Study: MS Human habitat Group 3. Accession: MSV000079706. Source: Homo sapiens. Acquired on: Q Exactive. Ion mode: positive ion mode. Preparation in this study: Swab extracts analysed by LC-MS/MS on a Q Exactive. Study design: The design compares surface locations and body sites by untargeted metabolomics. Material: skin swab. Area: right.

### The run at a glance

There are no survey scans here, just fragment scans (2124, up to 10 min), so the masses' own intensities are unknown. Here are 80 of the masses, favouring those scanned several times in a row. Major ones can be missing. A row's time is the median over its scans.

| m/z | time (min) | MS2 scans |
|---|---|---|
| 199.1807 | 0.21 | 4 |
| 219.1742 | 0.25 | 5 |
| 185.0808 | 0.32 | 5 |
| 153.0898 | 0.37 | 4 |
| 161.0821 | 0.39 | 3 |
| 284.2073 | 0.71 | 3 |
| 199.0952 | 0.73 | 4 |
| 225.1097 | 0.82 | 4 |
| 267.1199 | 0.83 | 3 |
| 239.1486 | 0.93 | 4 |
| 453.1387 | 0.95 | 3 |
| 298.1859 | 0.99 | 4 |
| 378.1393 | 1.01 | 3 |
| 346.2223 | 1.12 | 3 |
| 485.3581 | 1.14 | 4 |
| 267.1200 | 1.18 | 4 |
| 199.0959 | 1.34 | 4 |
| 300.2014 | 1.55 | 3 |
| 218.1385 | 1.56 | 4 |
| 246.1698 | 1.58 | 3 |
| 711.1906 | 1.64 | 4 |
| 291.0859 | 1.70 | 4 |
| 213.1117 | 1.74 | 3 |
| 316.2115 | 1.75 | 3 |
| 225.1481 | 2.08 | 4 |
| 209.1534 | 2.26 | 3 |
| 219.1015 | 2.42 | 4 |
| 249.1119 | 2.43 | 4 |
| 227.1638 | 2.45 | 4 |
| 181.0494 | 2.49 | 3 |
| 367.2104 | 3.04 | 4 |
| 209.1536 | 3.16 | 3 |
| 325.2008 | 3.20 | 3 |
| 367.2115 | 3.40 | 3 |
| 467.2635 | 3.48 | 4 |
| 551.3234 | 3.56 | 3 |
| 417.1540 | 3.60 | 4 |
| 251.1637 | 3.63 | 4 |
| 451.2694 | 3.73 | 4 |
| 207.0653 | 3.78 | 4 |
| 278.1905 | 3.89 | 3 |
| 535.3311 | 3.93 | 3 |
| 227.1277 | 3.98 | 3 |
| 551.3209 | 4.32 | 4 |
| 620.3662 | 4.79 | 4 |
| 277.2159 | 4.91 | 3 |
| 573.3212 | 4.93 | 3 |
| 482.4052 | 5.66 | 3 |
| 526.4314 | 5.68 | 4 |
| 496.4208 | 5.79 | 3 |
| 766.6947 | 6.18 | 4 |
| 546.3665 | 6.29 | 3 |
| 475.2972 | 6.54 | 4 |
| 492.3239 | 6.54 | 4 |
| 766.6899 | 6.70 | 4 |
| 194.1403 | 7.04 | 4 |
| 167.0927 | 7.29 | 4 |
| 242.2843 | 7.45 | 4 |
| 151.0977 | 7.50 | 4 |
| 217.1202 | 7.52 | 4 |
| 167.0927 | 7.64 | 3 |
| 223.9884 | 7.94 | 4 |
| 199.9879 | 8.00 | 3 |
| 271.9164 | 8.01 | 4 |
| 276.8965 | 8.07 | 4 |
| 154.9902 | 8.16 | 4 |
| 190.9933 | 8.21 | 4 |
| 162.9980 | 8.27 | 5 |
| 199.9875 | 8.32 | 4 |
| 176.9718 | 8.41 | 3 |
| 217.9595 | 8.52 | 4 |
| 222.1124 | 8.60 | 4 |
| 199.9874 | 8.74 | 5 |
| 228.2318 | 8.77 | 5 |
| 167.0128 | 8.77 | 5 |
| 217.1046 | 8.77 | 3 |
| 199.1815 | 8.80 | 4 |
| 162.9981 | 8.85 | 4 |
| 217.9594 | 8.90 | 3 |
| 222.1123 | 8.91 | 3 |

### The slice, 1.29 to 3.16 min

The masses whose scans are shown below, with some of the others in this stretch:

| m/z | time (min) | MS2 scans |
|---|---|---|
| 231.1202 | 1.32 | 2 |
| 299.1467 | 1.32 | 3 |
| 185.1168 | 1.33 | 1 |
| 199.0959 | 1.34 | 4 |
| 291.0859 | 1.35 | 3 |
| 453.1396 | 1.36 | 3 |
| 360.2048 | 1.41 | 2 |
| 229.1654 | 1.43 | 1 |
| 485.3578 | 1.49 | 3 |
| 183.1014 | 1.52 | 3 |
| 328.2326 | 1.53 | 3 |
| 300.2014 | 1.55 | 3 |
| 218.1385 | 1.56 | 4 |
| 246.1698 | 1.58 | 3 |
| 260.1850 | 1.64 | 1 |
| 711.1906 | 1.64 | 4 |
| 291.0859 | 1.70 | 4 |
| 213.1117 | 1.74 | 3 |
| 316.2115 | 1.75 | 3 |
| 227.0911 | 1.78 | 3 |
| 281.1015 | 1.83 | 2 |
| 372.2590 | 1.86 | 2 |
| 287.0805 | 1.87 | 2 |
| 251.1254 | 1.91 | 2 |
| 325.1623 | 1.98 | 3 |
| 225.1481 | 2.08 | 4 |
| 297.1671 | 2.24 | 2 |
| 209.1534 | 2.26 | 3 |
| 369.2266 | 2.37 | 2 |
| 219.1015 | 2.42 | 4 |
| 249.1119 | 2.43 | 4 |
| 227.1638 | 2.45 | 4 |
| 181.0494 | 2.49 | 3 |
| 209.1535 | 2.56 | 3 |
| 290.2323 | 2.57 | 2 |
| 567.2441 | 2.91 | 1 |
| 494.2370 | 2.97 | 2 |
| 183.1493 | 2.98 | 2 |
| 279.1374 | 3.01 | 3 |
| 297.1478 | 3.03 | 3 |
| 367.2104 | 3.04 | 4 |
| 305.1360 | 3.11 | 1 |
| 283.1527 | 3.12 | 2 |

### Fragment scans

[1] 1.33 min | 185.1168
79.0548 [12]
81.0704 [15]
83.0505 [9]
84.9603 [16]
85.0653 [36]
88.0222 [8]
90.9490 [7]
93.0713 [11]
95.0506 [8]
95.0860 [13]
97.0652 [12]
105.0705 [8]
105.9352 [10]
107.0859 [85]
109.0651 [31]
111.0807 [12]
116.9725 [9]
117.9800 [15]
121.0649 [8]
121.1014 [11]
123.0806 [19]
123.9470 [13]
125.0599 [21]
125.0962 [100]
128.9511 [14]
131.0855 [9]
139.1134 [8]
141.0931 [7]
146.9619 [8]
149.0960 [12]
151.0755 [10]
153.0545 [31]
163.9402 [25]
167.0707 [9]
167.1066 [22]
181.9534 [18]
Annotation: The ion is C10H17O3+. Confidence 0.99.
Assigned peaks: 79.0548 C6H7+ loss of C4H10O3 | 81.0704 C6H9+ loss of C4H8O3 | 85.0653 C5H9O+ loss of C5H8O2 | 95.0860 C7H11+ loss of C3H6O3 | 97.0652 C6H9O+ loss of C4H8O2 | 105.0705 C8H9+ | 107.0859 C8H11+ loss of C2H6O3 | 109.0651 C7H9O+ loss of C3H8O2 | 111.0807 C7H11O+ loss of C3H6O2 | 121.0649 C8H9O+ | 125.0599 C7H9O2+ loss of C3H8O | 131.0855 C10H11+ loss of 3 H2O | 149.0960 C10H13O+ loss of 2 H2O | 151.0755 C9H11O2+ | 167.1066 C10H15O2+ loss of H2O

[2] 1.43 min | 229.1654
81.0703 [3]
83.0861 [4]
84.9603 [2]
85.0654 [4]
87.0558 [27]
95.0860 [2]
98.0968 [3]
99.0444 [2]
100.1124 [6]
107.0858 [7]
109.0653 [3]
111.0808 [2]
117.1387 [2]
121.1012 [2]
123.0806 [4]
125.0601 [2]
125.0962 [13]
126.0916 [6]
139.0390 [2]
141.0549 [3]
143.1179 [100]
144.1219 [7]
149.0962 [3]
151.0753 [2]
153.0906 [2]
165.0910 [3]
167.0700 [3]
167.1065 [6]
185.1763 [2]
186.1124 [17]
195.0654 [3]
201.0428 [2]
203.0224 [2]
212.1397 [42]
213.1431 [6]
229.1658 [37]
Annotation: Likely formula C10H20N4O2 ([M+H]+, ion C10H21N4O2+). Confidence 0.78.
Assigned peaks: 87.0558 C3H7N2O+ loss of C7H14N2O | 100.1124 C6H14N+ loss of C4H7N3O2 | 107.0858 C8H11+ loss of C2H10N4O2 | 126.0916 C7H12NO+ loss of C3H9N3O | 143.1179 C7H15N2O+ loss of C3H6N2O | 212.1397 C10H18N3O2+ loss of NH3 | 229.1658 C10H21N4O2+ precursor
Possible structures for C10H20N4O2 [M+H]+ (probability): NCCCCCCNC(=O)N1CCNC1=O (in silico): 16% | O=C1NCCCCCCNC(=O)NCCN1 (in silico): 4% | other: 80%

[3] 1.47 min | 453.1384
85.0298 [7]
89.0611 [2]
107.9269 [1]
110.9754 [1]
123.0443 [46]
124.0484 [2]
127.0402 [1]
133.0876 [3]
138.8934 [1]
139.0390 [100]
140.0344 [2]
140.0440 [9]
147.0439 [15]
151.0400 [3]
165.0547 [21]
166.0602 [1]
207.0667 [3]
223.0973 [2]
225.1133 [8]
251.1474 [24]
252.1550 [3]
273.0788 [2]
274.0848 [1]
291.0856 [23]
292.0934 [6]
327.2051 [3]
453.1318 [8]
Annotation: Likely formula C21H24O11 ([M+H]+, ion C21H25O11+). Confidence 0.98. Class: Flavonoids.
Assigned peaks: 123.0443 C7H7O2+ | 139.0390 C7H7O3+ | 147.0439 C9H7O2+ | 165.0547 C9H9O3+ | 225.1133 C12H17O4+
Possible structures for C21H24O11 [M+H]+ (probability): Catechin 7-O-glucopyranoside, OCC1OC(Oc2cc(O)c3c(c2)OC(c2ccc(O)c(O)c2)C(O)C3)C(O)C(O)C1O: 50% | Catechin-5-O-glucoside, OCC1OC(Oc2cc(O)cc3c2CC(O)C(c2ccc(O)c(O)c2)O3)C(O)C(O)C1O: 17% | Catechin 4'-O-glucopyranoside, OCC1OC(Oc2ccc(C3Oc4cc(O)cc(O)c4CC3O)cc2O)C(O)C(O)C1O: 7% | Catechin 3'-glucoside, OCC1OC(Oc2cc(C3Oc4cc(O)cc(O)c4CC3O)ccc2O)C(O)C(O)C1O: 5% | other: 21%

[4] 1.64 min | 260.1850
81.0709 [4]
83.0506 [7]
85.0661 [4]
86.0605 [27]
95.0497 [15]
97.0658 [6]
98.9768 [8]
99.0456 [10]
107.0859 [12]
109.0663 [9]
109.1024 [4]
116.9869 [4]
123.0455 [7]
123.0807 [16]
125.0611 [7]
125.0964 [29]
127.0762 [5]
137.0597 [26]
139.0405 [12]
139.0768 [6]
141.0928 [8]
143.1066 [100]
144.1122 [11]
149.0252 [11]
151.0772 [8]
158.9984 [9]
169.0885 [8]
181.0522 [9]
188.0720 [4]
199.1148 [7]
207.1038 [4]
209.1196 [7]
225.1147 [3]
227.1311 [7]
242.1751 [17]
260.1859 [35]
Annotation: The ion is C13H26NO4+. Confidence 0.98.
Assigned peaks: 81.0709 C6H9+ loss of C7H17NO4 | 86.0605 C4H8NO+ loss of C9H18O3 | 95.0497 C6H7O+ | 97.0658 C6H9O+ loss of C7H17NO3 | 107.0859 C8H11+ | 127.0762 C7H11O2+ loss of C6H15NO2 | 137.0597 C8H9O2+ | 143.1066 C8H15O2+ loss of C5H11NO2 | 242.1751 C13H24NO3+ loss of H2O | 260.1859 C13H26NO4+ precursor

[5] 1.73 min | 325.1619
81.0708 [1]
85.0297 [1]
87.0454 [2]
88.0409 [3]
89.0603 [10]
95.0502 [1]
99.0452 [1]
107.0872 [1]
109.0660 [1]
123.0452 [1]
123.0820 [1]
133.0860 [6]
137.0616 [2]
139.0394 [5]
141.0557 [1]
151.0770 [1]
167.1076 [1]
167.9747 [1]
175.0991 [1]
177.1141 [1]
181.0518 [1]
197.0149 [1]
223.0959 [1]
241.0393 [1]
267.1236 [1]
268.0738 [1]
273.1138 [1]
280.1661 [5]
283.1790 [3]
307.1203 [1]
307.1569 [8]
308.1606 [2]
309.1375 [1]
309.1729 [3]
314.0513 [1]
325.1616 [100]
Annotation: Best ion formula, uncertain: C15H26NaO6+. A better scan would help confirm this.

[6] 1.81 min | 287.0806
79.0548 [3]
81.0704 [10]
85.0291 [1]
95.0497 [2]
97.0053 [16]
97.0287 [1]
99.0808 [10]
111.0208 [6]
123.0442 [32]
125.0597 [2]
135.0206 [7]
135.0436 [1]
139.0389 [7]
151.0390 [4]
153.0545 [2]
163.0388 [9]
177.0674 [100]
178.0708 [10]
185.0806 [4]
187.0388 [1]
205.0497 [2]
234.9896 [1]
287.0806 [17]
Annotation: [M+H]+ of C9H20O6P2, probably CCC1(COP(C)(=O)OC)COP(C)(=O)OC1. Confidence 0.75. Class: Organooxygen compounds.
Assigned peaks: 81.0704 C6H9+ | 97.0053 CH6O3P+ loss of C8H15O3P | 99.0808 C6H11O+ loss of C3H10O5P2 | 111.0208 C2H8O3P+ loss of C7H13O3P | 123.0442 C7H7O2+ | 135.0206 C4H8O3P+ loss of C5H13O3P | 139.0389 C7H7O3+ | 163.0388 C9H7O3+ | 177.0674 C7H14O3P+ loss of C2H7O3P | 287.0806 C9H21O6P2+ precursor
Possible structures for C9H20O6P2 [M+H]+ (probability): CCC1(COP(C)(=O)OC)COP(C)(=O)OC1: 75% | other: 25%

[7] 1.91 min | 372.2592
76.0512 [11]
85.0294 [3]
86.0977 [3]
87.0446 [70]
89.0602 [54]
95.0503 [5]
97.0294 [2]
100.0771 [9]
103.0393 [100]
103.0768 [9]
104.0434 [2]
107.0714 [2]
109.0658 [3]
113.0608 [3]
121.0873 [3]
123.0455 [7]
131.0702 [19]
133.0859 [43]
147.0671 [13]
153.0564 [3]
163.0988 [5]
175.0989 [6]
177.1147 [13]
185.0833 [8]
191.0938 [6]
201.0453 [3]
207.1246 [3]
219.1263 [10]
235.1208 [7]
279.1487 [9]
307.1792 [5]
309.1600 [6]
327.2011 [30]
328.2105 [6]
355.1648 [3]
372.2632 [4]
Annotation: Likely formula C16H34O8 ([M+NH4]+, ion C16H38NO8+). Confidence 0.80.
Assigned peaks: 87.0446 C4H7O2+ | 89.0602 C4H9O2+ | 103.0393 C4H7O3+ | 131.0702 C6H11O3+ | 177.1147 C11H15NO+• | 327.2011 C14H31O8+ loss of C2H7N | 372.2632 C16H38NO8+ precursor
Possible structures for C16H34O8 [M+NH4]+ (probability): CCOCCOCCOCCOCCOCCOCCOCCO: 13% | other: 87%

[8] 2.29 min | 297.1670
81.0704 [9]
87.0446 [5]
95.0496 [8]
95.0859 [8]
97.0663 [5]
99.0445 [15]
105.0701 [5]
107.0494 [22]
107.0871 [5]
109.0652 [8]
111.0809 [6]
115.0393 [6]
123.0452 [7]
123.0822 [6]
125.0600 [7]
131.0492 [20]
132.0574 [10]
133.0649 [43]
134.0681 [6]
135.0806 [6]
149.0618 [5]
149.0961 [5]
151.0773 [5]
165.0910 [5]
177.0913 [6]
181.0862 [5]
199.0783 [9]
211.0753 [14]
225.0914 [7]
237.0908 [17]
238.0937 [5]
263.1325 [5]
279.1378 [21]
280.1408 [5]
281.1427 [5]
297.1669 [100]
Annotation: By mass alone: 115.0393 C5H7O3+, 111.0809 C7H11O+, 105.0701 C8H9+, 99.0445 C5H7O2+, 95.0859 C7H11+, 95.0496 C6H7O+, 87.0446 C4H7O2+, 81.0704 C6H9+.

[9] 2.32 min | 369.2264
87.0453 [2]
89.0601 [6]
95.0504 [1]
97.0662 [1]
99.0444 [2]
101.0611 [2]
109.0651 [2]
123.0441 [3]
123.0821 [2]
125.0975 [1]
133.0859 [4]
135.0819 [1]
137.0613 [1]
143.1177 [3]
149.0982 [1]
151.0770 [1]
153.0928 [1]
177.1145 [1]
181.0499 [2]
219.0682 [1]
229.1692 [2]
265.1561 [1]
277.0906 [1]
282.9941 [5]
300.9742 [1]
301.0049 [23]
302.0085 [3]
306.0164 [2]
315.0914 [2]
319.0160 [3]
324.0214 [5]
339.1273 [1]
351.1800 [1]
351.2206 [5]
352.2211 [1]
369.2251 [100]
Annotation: By mass alone: 123.0441 C7H7O2+, 109.0651 C7H9O+, 99.0444 C5H7O2+, 89.0601 C4H9O2+. Commonly read as 89.0601 (polyethylene glycol unit), though other structures fit.

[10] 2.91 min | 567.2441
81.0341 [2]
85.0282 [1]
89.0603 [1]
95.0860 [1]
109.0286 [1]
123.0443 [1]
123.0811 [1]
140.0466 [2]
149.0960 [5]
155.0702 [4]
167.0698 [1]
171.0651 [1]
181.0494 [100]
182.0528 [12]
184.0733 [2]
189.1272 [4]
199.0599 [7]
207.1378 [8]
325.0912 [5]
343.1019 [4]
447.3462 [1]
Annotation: Best ion formula, uncertain: C28H39O12+. Confidence 0.83.
Assigned peaks: 149.0960 C10H13O+ | 155.0702 C8H11O3+ | 181.0494 C9H9O4+ | 199.0599 C9H11O5+ | 207.1378 C13H19O2+ | 325.0912 C15H17O8+

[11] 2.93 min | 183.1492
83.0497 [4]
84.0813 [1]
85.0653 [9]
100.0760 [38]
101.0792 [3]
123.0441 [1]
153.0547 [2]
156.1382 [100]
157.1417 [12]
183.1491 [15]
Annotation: The ion is C10H19N2O+. Confidence 1.00.
Assigned peaks: 85.0653 C5H9O+ loss of C5H10N2 | 100.0760 C5H10NO+ loss of C5H9N | 156.1382 C9H18NO+ loss of HCN | 183.1491 C10H19N2O+ precursor

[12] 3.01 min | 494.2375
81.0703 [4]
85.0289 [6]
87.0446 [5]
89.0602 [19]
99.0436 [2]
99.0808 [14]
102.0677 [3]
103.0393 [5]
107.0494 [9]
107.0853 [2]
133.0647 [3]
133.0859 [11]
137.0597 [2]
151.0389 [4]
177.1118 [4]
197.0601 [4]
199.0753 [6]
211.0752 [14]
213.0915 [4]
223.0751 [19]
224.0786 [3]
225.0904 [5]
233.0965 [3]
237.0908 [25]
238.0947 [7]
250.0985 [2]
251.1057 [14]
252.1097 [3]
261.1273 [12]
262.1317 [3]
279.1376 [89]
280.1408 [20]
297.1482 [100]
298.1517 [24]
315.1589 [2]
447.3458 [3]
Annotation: Likely formula C25H32O9 ([M+NH4]+, ion C25H36NO9+). Confidence 0.99.
Assigned peaks: 85.0289 C4H5O2+ | 87.0446 C4H7O2+ | 89.0602 C4H9O2+ | 99.0808 C6H11O+ | 103.0393 C4H7O3+ | 107.0494 C7H7O+ | 151.0389 C8H7O3+ | 197.0601 C13H9O2+ | 199.0753 C13H11O2+ | 211.0752 C14H11O2+ | 213.0915 C14H13O2+ | 223.0751 C15H11O2+ | 237.0908 C16H13O2+ | 261.1273 C19H17O+ | 297.1482 C19H21O3+ loss of C6H15NO6

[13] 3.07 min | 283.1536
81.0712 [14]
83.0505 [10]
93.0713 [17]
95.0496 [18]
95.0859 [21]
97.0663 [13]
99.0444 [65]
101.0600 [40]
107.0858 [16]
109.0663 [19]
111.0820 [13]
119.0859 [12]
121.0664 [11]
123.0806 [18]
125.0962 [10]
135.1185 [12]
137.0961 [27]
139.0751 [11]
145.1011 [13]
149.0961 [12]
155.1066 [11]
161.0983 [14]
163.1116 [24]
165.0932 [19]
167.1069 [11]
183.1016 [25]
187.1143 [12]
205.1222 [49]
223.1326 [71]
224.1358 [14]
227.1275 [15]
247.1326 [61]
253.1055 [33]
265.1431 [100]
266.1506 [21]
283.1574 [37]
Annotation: Likely formula C15H22O5 ([M+H]+, ion C15H23O5+). Confidence 0.90.
Assigned peaks: 95.0496 C6H7O+ loss of C9H16O4 | 95.0859 C7H11+ loss of C8H12O5 | 99.0444 C5H7O2+ loss of C10H16O3 | 101.0600 C5H9O2+ loss of C10H14O3 | 107.0858 C8H11+ loss of C7H12O5 | 119.0859 C9H11+ loss of C6H12O5 | 137.0961 C9H13O+ loss of C6H10O4 | 139.0751 C8H11O2+ loss of C7H12O3 | 145.1011 C11H13+ loss of C4H10O5 | 149.0961 C10H13O+ loss of C5H10O4 | 155.1066 C9H15O2+ loss of C6H8O3 | 163.1116 C11H15O+ loss of C4H8O4 | 167.1069 C10H15O2+ loss of C5H8O3 | 183.1016 C10H15O3+ loss of C5H8O2 | 205.1222 C13H17O2+ loss of C2H6O3 | 223.1326 C13H19O3+ loss of C2H4O2 | 227.1275 C12H19O4+ loss of C3H4O | 247.1326 C15H19O3+ loss of 2 H2O | 265.1431 C15H21O4+ loss of H2O | 266.1506 C15H22O4+• | 283.1574 C15H23O5+ precursor
Possible structures for C15H22O5 [M+H]+ (probability): artemisinin, CC1CCC2C(C)C(=O)OC3OC4(C)CCC1C32OO4: 11% | CC(C=CC1(O)C2(C)COC1(C)CC(O)C2)=CC(=O)O: 8% | CC1CCC2C3(COC4OC5(C)CCC1C42OO5)CO3: 4% | Merulin C, (rel)-, CC1(C)C=CC(=O)C2(C)OOC3CC12CCC3(O)CO: 4% | other: 73%

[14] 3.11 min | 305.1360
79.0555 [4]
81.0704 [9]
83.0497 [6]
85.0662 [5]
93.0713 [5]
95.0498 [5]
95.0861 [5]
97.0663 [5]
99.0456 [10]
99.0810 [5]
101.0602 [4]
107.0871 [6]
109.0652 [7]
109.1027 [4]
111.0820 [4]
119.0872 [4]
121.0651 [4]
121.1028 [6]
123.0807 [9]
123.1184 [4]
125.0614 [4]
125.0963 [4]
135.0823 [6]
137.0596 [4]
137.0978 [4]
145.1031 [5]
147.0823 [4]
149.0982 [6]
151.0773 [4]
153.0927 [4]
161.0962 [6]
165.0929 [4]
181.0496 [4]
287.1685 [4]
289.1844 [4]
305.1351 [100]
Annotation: The ion is C15H22NaO5+. Another ion of the same compound would help confirm this.

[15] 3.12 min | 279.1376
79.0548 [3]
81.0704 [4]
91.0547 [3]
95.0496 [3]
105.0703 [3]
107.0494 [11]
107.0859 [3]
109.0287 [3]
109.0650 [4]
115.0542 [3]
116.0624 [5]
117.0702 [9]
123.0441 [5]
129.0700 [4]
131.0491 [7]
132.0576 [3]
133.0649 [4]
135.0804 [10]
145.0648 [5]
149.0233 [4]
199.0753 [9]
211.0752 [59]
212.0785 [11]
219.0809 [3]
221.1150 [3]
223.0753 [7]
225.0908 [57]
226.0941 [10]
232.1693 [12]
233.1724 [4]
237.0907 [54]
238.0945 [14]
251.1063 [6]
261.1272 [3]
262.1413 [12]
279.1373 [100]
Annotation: The ion is C19H19O2+. Confidence 0.96.
Assigned peaks: 79.0548 C6H7+ | 81.0704 C6H9+ loss of C13H10O2 | 91.0547 C7H7+ loss of C12H12O2 | 95.0496 C6H7O+ loss of C13H12O | 105.0703 C8H9+ loss of C11H10O2 | 107.0494 C7H7O+ loss of C12H12O | 107.0859 C8H11+ loss of C11H8O2 | 109.0287 C6H5O2+ loss of C13H14 | 109.0650 C7H9O+ loss of C12H10O | 115.0542 C9H7+ loss of C10H12O2 | 117.0702 C9H9+ loss of C10H10O2 | 123.0441 C7H7O2+ loss of C12H12 | 129.0700 C10H9+ loss of C9H10O2 | 131.0491 C9H7O+ loss of C10H12O | 133.0649 C9H9O+ loss of C10H10O | 145.0648 C10H9O+ loss of C9H10O | 199.0753 C13H11O2+ loss of C6H8 | 211.0752 C14H11O2+ loss of C5H8 | 219.0809 C16H11O+ loss of C3H8O | 223.0753 C15H11O2+ loss of C4H8 | 225.0908 C15H13O2+ loss of C4H6 | 237.0907 C16H13O2+ loss of C3H6 | 251.1063 C17H15O2+ loss of C2H4 | 261.1272 C19H17O+ loss of H2O | 279.1373 C19H19O2+ precursor

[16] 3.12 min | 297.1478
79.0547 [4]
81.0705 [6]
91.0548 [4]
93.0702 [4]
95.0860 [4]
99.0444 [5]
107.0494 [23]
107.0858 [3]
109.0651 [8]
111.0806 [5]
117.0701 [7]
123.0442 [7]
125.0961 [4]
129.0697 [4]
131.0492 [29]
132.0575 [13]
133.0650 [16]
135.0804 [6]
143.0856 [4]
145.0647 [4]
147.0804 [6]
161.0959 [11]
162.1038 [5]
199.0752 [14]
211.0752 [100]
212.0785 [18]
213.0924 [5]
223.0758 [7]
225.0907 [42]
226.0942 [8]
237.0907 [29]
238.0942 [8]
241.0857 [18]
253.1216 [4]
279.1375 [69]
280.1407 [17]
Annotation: The ion is C19H21O3+. Confidence 1.00.
Assigned peaks: 79.0547 C6H7+ | 81.0705 C6H9+ | 99.0444 C5H7O2+ loss of C14H14O | 107.0494 C7H7O+ loss of C12H14O2 | 109.0651 C7H9O+ loss of C12H12O2 | 111.0806 C7H11O+ loss of C12H10O2 | 117.0701 C9H9+ loss of C10H12O3 | 123.0442 C7H7O2+ loss of C12H14O | 131.0492 C9H7O+ loss of C10H14O2 | 132.0575 C9H8O+• | 133.0650 C9H9O+ loss of C10H12O2 | 145.0647 C10H9O+ loss of C9H12O2 | 147.0804 C10H11O+ loss of C9H10O2 | 161.0959 C11H13O+ loss of C8H8O2 | 199.0752 C13H11O2+ loss of C6H10O | 211.0752 C14H11O2+ loss of C5H10O | 223.0758 C15H11O2+ loss of C4H10O | 225.0907 C15H13O2+ loss of C4H8O | 237.0907 C16H13O2+ loss of C3H8O | 241.0857 C15H13O3+ loss of C4H8 | 279.1375 C19H19O2+ loss of H2O

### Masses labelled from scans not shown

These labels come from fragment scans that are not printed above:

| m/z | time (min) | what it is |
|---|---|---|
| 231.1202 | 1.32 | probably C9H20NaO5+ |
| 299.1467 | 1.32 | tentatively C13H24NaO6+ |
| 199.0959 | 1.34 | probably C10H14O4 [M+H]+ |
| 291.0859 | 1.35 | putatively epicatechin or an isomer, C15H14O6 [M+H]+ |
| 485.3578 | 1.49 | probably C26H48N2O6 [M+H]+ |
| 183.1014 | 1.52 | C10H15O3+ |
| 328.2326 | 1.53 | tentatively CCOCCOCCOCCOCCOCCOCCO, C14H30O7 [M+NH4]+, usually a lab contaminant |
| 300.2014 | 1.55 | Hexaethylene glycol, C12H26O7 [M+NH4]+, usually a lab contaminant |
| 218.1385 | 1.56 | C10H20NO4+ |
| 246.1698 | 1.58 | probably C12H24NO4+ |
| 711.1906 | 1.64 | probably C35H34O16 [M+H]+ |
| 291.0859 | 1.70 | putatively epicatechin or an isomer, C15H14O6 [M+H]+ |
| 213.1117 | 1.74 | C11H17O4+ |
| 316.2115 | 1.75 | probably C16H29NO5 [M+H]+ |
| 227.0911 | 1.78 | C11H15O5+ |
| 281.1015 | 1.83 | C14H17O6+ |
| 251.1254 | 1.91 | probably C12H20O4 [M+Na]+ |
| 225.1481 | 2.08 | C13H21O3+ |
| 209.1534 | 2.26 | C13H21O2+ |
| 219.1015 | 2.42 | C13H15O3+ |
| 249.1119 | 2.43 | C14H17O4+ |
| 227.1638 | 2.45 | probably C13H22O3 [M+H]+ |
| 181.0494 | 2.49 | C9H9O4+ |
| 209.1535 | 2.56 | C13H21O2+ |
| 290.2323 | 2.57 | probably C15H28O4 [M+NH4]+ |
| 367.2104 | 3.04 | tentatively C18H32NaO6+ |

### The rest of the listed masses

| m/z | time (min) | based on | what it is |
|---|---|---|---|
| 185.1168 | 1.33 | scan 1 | C10H17O3+ |
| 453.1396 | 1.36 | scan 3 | probably C21H24O11 [M+H]+ |
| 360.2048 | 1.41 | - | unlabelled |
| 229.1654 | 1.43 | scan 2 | probably C10H20N4O2 [M+H]+ |
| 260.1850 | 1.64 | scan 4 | C13H26NO4+ |
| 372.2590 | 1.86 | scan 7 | probably C16H34O8 [M+NH4]+, in a PEG-type series, so probably a contaminant |
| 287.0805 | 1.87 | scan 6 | likely CCC1(COP(C)(=O)OC)COP(C)(=O)OC1, C9H20O6P2 [M+H]+, usually a lab contaminant |
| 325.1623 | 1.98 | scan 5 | tentatively C15H26NaO6+ |
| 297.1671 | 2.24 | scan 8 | unlabelled |
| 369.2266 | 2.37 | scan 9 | unlabelled |
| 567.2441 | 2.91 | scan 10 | tentatively C28H39O12+ |
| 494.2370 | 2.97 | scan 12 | probably C25H32O9 [M+NH4]+ |
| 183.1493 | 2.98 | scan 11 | C10H19N2O+ |
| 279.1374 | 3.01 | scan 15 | C19H19O2+ |
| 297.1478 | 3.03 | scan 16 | C19H21O3+ |
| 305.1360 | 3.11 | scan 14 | probably C15H22NaO5+ |
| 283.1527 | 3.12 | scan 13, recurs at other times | probably C15H22O5 [M+H]+ (perhaps background, or a peak's tail) |